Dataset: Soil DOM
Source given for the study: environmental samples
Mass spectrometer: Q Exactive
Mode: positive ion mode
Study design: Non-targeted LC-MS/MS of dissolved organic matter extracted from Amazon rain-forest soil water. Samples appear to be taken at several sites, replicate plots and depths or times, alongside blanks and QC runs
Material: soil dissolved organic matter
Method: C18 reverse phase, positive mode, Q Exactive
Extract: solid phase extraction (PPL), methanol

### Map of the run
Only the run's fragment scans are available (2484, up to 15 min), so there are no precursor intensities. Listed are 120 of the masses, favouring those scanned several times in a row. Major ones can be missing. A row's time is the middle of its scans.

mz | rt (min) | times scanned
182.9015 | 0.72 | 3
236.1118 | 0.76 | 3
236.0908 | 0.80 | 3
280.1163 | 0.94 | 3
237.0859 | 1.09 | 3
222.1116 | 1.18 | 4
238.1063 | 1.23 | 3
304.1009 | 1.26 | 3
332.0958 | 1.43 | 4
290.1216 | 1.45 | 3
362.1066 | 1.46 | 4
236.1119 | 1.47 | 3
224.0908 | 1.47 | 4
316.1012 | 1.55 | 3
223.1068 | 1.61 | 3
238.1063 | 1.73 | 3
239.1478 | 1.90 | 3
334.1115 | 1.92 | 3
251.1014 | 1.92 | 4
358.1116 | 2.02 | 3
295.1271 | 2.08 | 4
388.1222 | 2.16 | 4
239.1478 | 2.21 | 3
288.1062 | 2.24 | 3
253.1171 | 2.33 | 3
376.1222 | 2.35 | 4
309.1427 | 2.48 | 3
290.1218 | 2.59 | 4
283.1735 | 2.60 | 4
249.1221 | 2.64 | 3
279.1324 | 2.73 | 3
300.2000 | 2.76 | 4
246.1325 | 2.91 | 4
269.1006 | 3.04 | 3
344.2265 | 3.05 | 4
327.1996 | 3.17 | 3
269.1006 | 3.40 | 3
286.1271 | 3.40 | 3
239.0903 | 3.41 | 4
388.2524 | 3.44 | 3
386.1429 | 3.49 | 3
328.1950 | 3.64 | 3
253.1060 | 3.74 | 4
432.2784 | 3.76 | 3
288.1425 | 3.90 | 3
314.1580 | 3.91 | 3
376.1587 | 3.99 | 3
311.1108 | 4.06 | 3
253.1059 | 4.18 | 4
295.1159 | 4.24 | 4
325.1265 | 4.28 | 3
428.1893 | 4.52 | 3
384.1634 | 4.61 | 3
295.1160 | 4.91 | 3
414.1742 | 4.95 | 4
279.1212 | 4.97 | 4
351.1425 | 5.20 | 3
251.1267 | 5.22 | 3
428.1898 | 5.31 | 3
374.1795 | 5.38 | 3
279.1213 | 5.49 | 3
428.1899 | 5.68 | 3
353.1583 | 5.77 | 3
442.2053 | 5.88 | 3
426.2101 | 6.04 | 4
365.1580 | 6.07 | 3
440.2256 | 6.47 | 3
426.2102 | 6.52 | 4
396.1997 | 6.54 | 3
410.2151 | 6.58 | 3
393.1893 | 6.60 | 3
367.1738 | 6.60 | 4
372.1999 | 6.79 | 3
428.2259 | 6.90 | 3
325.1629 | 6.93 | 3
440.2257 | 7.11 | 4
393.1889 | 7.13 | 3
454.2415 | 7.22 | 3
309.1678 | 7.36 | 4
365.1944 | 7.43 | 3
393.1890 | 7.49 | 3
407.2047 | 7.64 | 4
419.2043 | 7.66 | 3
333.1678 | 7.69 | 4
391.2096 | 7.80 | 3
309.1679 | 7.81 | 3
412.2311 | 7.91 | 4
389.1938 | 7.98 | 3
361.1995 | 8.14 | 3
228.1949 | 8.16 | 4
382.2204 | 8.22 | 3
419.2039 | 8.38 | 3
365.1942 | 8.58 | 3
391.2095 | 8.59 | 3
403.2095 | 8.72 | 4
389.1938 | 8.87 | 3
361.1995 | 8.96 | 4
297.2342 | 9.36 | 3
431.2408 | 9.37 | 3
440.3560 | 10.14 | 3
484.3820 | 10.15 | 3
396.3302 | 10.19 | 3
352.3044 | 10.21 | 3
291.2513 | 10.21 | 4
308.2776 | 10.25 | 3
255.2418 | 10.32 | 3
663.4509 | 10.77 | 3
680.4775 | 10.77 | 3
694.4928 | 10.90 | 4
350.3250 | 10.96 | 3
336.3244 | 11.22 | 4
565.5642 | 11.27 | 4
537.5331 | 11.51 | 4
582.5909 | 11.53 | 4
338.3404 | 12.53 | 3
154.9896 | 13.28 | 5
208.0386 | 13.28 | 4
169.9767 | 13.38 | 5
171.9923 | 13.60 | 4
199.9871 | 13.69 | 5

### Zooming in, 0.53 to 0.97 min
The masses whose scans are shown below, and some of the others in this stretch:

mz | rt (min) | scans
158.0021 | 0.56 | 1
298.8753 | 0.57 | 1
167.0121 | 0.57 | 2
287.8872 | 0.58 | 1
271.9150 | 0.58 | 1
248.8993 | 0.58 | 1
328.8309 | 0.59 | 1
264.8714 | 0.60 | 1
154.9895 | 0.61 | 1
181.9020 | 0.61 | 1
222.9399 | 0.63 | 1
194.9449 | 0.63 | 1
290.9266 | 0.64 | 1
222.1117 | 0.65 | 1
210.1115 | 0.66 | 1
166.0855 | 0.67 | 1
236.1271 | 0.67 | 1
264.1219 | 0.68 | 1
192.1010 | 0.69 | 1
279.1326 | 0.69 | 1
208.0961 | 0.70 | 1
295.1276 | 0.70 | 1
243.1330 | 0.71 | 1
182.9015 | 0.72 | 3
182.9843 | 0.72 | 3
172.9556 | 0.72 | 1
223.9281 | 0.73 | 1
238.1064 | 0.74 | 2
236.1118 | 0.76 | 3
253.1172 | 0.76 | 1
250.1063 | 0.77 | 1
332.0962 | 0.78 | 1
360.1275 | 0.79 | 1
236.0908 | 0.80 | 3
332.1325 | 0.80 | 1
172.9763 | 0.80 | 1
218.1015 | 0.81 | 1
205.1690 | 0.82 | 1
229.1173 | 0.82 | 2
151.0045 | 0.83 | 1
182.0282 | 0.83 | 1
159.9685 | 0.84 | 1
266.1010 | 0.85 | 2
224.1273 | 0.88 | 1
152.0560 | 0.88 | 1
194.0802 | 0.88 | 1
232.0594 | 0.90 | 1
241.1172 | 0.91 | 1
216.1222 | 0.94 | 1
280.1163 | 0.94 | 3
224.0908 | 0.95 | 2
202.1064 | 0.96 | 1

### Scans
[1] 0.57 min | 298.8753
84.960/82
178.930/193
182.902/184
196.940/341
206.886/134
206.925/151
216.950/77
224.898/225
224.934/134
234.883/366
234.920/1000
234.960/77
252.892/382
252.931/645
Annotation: Reads as inorganic or metal-containing ion. (p = 0.80)

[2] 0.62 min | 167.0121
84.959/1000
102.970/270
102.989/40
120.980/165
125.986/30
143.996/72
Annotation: Reads as inorganic or metal-containing ion. (p = 0.80)

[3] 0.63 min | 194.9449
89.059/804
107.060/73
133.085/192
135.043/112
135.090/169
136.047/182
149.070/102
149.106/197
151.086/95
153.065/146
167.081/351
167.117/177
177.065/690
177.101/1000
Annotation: No annotation.

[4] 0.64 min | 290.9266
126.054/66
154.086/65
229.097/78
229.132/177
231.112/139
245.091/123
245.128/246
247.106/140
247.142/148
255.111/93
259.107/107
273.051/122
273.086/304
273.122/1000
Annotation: Unknown.

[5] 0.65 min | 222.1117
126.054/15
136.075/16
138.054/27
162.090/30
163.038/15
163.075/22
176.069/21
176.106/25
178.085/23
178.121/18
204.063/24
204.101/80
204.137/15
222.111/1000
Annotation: C12H16NO3+; most likely C12H15NO3 as [M+H]+. No structure assigned. (p = 0.71).
Peak formulas, by exact mass: 126.054 = C6H8NO2+ (loss of C6H8O) | 136.075 = C8H10NO+ (loss of C4H6O2) | 138.054 = C7H8NO2+ (loss of C5H8O) | 162.090 = C10H12NO+ (loss of C2H4O2) | 163.038 = C9H7O3+ (loss of C3H9N) | 163.075 = C10H11O2+ (loss of C2H5NO) | 176.069 = C10H10NO2+ (loss of C2H6O) | 176.106 = C11H14NO+ (loss of CH2O2) | 178.085 = C10H12NO2+ (loss of C2H4O) | 178.121 = C11H16NO+ (loss of CO2) | 204.101 = C12H14NO2+ (loss of H2O) | 222.111 = precursor

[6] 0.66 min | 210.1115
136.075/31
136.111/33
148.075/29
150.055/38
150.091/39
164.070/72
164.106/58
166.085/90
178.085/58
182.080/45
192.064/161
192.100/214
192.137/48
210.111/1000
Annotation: C11H16NO3+; most likely C11H15NO3 as [M+H]+. No structure assigned. (p = 0.84).
Peak formulas, by exact mass: 136.075 = C8H10NO+ (loss of C3H6O2) | 136.111 = C9H14N+ (loss of C2H2O3) | 148.075 = C9H10NO+ (loss of C2H6O2) | 150.055 = C8H8NO2+ (loss of C3H8O) | 150.091 = C9H12NO+ (loss of C2H4O2) | 164.070 = C9H10NO2+ (loss of C2H6O) | 164.106 = C10H14NO+ (loss of CH2O2) | 166.085 = C9H12NO2+ (loss of C2H4O) | 178.085 = C10H12NO2+ (loss of CH4O) | 182.080 = C9H12NO3+ (loss of C2H4) | 210.111 = precursor

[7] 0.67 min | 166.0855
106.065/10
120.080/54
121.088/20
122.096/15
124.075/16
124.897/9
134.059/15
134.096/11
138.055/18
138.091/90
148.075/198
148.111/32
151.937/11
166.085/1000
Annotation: Ion formula C9H12NO2+; adduct and structure open. (p = 1.00).
Peak formulas, by exact mass: 106.065 = C7H8N+ (loss of C2H4O2) | 120.080 = C8H10N+ (loss of CH2O2) | 121.088 = C8H11N+• | 122.096 = C8H12N+ (loss of CO2) | 124.075 = C7H10NO+ (loss of C2H2O) | 134.059 = C8H8NO+ (loss of CH4O) | 138.055 = C7H8NO2+ (loss of C2H4) | 138.091 = C8H12NO+ (loss of CO) | 148.075 = C9H10NO+ (loss of H2O) | 166.085 = precursor

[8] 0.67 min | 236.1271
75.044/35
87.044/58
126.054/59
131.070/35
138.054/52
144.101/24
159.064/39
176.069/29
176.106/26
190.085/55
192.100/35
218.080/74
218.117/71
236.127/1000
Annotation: Ion formula C13H18NO3+; adduct and structure open. (p = 0.96).
Peak formulas, by exact mass: 75.044 = C3H7O2+ (loss of C10H11NO) | 87.044 = C4H7O2+ (loss of C9H11NO) | 126.054 = C6H8NO2+ (loss of C7H10O) | 131.070 = C6H11O3+ (loss of C7H7N) | 138.054 = C7H8NO2+ (loss of C6H10O) | 144.101 = C7H14NO2+ (loss of C6H4O) | 176.069 = C10H10NO2+ (loss of C3H8O) | 176.106 = C11H14NO+ (loss of C2H4O2) | 190.085 = C11H12NO2+ (loss of C2H6O) | 192.100 = C11H14NO2+ (loss of C2H4O) | 218.117 = C13H16NO2+ (loss of H2O) | 236.127 = precursor

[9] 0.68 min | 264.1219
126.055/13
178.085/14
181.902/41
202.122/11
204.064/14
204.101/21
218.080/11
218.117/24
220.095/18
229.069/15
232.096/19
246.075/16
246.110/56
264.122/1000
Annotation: Ion formula C14H18NO4+; adduct and structure open. (p = 0.91).
Peak formulas, by exact mass: 126.055 = C6H8NO2+ (loss of C8H10O2) | 178.085 = C10H12NO2+ (loss of C4H6O2) | 202.122 = C13H16NO+ (loss of CH2O3) | 204.064 = C11H10NO3+ (loss of C3H8O) | 204.101 = C12H14NO2+ (loss of C2H4O2) | 218.080 = C12H12NO3+ (loss of C2H6O) | 218.117 = C13H16NO2+ (loss of CH2O2) | 232.096 = C13H14NO3+ (loss of CH4O) | 264.122 = precursor

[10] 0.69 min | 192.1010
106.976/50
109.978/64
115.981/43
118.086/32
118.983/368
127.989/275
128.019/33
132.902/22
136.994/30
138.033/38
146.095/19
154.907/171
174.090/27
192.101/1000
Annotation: Tentative composition C11H14NO2+.

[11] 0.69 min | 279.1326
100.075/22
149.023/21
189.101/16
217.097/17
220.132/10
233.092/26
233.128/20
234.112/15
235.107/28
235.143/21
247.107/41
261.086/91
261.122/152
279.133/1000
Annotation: C14H19N2O4+; most likely C14H18N2O4 as [M+H]+. No structure assigned. (p = 0.81).
Peak formulas, by exact mass: 100.075 = C5H10NO+ (loss of C9H9NO3) | 149.023 = C8H5O3+ (loss of C6H14N2O) | 189.101 = C11H13N2O+ (loss of C3H6O3) | 217.097 = C12H13N2O2+ (loss of C2H6O2) | 220.132 = C13H18NO2+ (loss of CHNO2) | 233.092 = C12H13N2O3+ (loss of C2H6O) | 233.128 = C13H17N2O2+ (loss of CH2O2) | 234.112 = C13H16NO3+ (loss of CH3NO) | 235.107 = C12H15N2O3+ (loss of C2H4O) | 235.143 = C13H19N2O2+ (loss of CO2) | 247.107 = C13H15N2O3+ (loss of CH4O) | 261.122 = C14H17N2O3+ (loss of H2O) | 279.133 = precursor

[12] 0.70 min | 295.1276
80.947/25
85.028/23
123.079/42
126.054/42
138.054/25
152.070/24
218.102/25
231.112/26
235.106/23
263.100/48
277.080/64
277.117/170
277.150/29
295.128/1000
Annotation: C14H19N2O5+; most likely C14H18N2O5 as [M+H]+. No structure assigned. (p = 0.71).
Peak formulas, by exact mass: 85.028 = C4H5O2+ | 126.054 = C6H8NO2+ (loss of C8H11NO3) | 138.054 = C7H8NO2+ (loss of C7H11NO3) | 152.070 = C8H10NO2+ (loss of C6H9NO3) | 218.102 = C9H16NO5+ (loss of C5H3N) | 231.112 = C13H15N2O2+ (loss of CH2O2 + H2O) | 235.106 = C12H15N2O3+ (loss of C2H4O2) | 277.117 = C14H17N2O4+ (loss of H2O) | 295.128 = precursor

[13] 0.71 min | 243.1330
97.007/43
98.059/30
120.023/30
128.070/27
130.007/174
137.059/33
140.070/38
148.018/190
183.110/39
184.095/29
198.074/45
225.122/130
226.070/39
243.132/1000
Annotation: Tentative composition C11H19N2O4+.

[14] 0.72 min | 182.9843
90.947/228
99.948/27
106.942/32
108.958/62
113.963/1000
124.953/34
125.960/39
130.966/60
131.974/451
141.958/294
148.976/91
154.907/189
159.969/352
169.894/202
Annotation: Likely iron adduct ion: FeC5H7N2O2+. (p = 0.91)

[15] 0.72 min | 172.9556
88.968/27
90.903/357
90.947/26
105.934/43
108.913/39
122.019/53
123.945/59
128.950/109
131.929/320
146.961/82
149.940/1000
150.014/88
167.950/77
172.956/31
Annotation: Reads as inorganic or metal-containing ion. (p = 0.80)

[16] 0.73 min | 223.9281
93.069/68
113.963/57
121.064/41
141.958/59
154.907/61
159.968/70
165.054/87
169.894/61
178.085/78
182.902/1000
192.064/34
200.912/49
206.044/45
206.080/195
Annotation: Reads as inorganic or metal-containing ion. A better scan would help confirm this. (p = 0.78)

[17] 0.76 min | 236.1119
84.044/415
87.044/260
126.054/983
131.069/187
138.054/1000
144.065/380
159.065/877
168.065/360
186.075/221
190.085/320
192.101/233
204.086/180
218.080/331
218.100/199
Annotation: C9H18NO6+; most likely C9H17NO6 as [M+H]+. No structure assigned. (p = 0.85).
Peak formulas, by exact mass: 84.044 = C4H6NO+ (loss of C5H12O5) | 87.044 = C4H7O2+ (loss of C5H11NO4) | 126.054 = C6H8NO2+ | 131.069 = C6H11O3+ (loss of C3H7NO3) | 138.054 = C7H8NO2+ | 144.065 = C6H10NO3+ (loss of C3H8O3) | 159.065 = C7H11O4+ (loss of C2H7NO2) | 168.065 = C8H10NO3+ | 186.075 = C8H12NO4+ | 204.086 = C8H14NO5+ (loss of CH4O)

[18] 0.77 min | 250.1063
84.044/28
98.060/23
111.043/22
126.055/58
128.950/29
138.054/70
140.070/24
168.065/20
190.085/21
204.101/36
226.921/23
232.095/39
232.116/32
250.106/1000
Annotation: Ion formula C13H16NO4+; adduct and structure open. (p = 0.95).
Peak formulas, by exact mass: 84.044 = C4H6NO+ (loss of C9H10O3) | 98.060 = C5H8NO+ (loss of C8H8O3) | 111.043 = C6H7O2+ (loss of C7H9NO2) | 126.055 = C6H8NO2+ (loss of C7H8O2) | 138.054 = C7H8NO2+ (loss of C6H8O2) | 140.070 = C7H10NO2+ (loss of C6H6O2) | 168.065 = C8H10NO3+ (loss of C5H6O) | 190.085 = C11H12NO2+ (loss of C2H4O2) | 204.101 = C12H14NO2+ (loss of CH2O2) | 232.095 = C13H14NO3+ (loss of H2O) | 250.106 = precursor

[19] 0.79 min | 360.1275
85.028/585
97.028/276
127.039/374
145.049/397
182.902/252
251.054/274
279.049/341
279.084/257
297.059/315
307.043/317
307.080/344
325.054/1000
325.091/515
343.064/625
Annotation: Tentative composition C15H22NO9+. (p = 0.81).
Peak formulas, by exact mass: 85.028 = C4H5O2+ | 97.028 = C5H5O2+ | 127.039 = C6H7O3+ | 145.049 = C6H9O4+ | 251.054 = C12H11O6+ | 279.049 = C13H11O7+ | 279.084 = C14H15O6+ | 297.059 = C13H13O8+ | 307.080 = C15H15O7+ (loss of 2 H2O + NH3) | 325.091 = C15H17O8+ (loss of H2O + NH3)

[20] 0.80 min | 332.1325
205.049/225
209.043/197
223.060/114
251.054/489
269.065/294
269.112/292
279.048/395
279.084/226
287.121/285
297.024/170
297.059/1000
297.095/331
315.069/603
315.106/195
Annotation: Mass differences fit NH3 to 315.106, H2O + NH3 to 297.095.

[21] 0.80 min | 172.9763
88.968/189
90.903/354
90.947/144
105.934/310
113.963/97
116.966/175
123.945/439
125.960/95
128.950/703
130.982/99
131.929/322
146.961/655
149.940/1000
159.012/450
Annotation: Reads as inorganic or metal-containing ion. (p = 0.80)

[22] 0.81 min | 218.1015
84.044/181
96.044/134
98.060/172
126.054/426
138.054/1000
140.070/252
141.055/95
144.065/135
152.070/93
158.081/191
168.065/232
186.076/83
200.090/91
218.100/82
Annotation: Elutes with scan 17, and the two masses fit one molecule, C9H17NO6, as [M+H]+ there and [M+H-H2O]+ here. So this ion is probably C9H16NO5+.
Peak formulas, by exact mass: 84.044 = C4H6NO+ (loss of C5H10O4) | 96.044 = C5H6NO+ (loss of C4H10O4) | 98.060 = C5H8NO+ (loss of C4H8O4) | 126.054 = C6H8NO2+ (loss of C3H8O3) | 138.054 = C7H8NO2+ | 140.070 = C7H10NO2+ (loss of C2H6O3) | 141.055 = C7H9O3+ (loss of C2H7NO2) | 144.065 = C6H10NO3+ (loss of C3H6O2) | 152.070 = C8H10NO2+ | 158.081 = C7H12NO3+ (loss of C2H4O2) | 168.065 = C8H10NO3+ | 186.076 = C8H12NO4+ (loss of CH4O) | 200.090 = C9H14NO4+ (loss of H2O) | 218.100 = precursor

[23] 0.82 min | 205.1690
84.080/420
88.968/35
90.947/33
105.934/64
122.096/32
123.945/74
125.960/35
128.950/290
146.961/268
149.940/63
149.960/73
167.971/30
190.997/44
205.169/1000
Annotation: Fragments with one fitting formula: 122.096 C8H12N+, 84.080 C5H10N+.

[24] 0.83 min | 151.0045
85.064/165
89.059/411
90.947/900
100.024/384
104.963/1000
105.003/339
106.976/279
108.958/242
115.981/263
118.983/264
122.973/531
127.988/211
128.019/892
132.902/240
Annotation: Mass differences fit C2H4 to 122.973, C3H6 to 108.958, C2H6O to 104.963.

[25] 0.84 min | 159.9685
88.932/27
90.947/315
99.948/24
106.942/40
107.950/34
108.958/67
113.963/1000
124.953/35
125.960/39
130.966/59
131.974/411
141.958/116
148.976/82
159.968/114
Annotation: Reads as inorganic or metal-containing ion. (p = 0.80)

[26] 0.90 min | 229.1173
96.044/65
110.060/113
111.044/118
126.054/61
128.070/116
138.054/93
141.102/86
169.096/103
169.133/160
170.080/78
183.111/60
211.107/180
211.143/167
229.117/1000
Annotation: Tentative composition C10H17N2O4+. (p = 0.72).
Peak formulas, by exact mass: 96.044 = C5H6NO+ (loss of C5H11NO3) | 110.060 = C6H8NO+ (loss of C4H9NO3) | 111.044 = C6H7O2+ (loss of C4H10N2O2) | 126.054 = C6H8NO2+ (loss of C4H9NO2) | 128.070 = C6H10NO2+ (loss of C4H7NO2) | 138.054 = C7H8NO2+ (loss of C3H9NO2) | 141.102 = C7H13N2O+ (loss of C3H4O3) | 169.096 = C8H13N2O2+ (loss of C2H4O2) | 170.080 = C8H12NO3+ (loss of C2H5NO) | 183.111 = C9H15N2O2+ (loss of CH2O2) | 211.107 = C10H15N2O3+ (loss of H2O) | 229.117 = precursor

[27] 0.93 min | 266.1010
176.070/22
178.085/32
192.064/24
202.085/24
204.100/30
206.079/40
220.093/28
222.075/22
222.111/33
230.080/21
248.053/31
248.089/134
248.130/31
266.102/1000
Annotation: Ion formula C13H16NO5+; adduct and structure open. (p = 0.93).
Peak formulas, by exact mass: 176.070 = C10H10NO2+ (loss of C3H6O3) | 178.085 = C10H12NO2+ (loss of C3H4O3) | 192.064 = C10H10NO3+ (loss of C3H6O2) | 202.085 = C12H12NO2+ (loss of CH2O2 + H2O) | 222.075 = C11H12NO4+ (loss of C2H4O) | 222.111 = C12H16NO3+ (loss of CO2) | 230.080 = C13H12NO3+ (loss of 2 H2O) | 266.102 = precursor

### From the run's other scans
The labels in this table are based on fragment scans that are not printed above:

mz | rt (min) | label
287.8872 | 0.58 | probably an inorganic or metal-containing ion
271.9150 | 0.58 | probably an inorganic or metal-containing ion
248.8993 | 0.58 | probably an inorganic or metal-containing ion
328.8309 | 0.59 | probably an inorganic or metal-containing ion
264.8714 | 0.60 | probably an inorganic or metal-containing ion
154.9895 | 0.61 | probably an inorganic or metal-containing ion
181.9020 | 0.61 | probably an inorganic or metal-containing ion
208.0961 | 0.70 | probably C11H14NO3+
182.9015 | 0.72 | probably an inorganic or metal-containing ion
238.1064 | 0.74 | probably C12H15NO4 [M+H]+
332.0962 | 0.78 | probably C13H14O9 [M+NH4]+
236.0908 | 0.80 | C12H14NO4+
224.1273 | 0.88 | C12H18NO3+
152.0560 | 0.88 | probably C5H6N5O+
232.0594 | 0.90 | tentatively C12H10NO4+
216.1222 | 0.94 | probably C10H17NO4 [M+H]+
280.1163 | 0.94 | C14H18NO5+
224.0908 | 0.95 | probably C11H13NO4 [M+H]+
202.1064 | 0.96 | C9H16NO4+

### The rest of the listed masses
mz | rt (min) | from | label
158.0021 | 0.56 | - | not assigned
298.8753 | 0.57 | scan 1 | probably an inorganic or metal-containing ion
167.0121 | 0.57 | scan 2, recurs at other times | probably an inorganic or metal-containing ion (perhaps background, or a peak's tail)
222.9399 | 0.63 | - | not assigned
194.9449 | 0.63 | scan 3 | not assigned
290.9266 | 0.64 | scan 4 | not assigned
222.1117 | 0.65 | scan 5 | probably C12H15NO3 [M+H]+
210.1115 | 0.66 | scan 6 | probably C11H15NO3 [M+H]+
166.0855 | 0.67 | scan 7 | C9H12NO2+
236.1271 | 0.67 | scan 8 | C13H18NO3+
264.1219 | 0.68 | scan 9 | C14H18NO4+
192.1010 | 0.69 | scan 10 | tentatively C11H14NO2+
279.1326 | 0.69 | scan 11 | probably C14H18N2O4 [M+H]+
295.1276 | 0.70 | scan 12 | probably C14H18N2O5 [M+H]+
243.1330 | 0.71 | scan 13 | tentatively C11H19N2O4+
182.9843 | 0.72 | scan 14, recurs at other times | probably an iron adduct ion (perhaps background, or a peak's tail)
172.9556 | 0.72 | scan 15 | probably an inorganic or metal-containing ion
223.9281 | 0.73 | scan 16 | probably an inorganic or metal-containing ion
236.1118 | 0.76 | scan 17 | probably C9H17NO6 [M+H]+
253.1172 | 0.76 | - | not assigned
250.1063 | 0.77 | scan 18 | C13H16NO4+
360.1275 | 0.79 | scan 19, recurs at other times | tentatively C15H22NO9+ (perhaps background, or a peak's tail)
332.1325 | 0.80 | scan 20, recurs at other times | not assigned (perhaps background, or a peak's tail)
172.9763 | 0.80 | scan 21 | probably an inorganic or metal-containing ion
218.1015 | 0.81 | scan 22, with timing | probably [M+H-H2O]+ of the molecule that gives 236.1118 (C9H17NO6)
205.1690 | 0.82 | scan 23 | not assigned
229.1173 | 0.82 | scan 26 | tentatively C10H17N2O4+
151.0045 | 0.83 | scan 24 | not assigned
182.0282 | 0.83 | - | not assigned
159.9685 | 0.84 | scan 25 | probably an inorganic or metal-containing ion
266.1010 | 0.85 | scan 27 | C13H16NO5+
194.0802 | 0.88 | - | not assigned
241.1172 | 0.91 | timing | probably [M+NH4]+ of the molecule that gives 224.0908 (C11H13NO4)

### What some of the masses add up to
- At 0.76 min, 2 masses probably come from one molecule, C9H17NO6: 236.1118 [M+H]+ and 218.1015 [M+H-H2O]+.
- At 0.95 min, 2 masses probably come from one molecule, C11H13NO4: 224.0908 [M+H]+ and 241.1172 [M+NH4]+.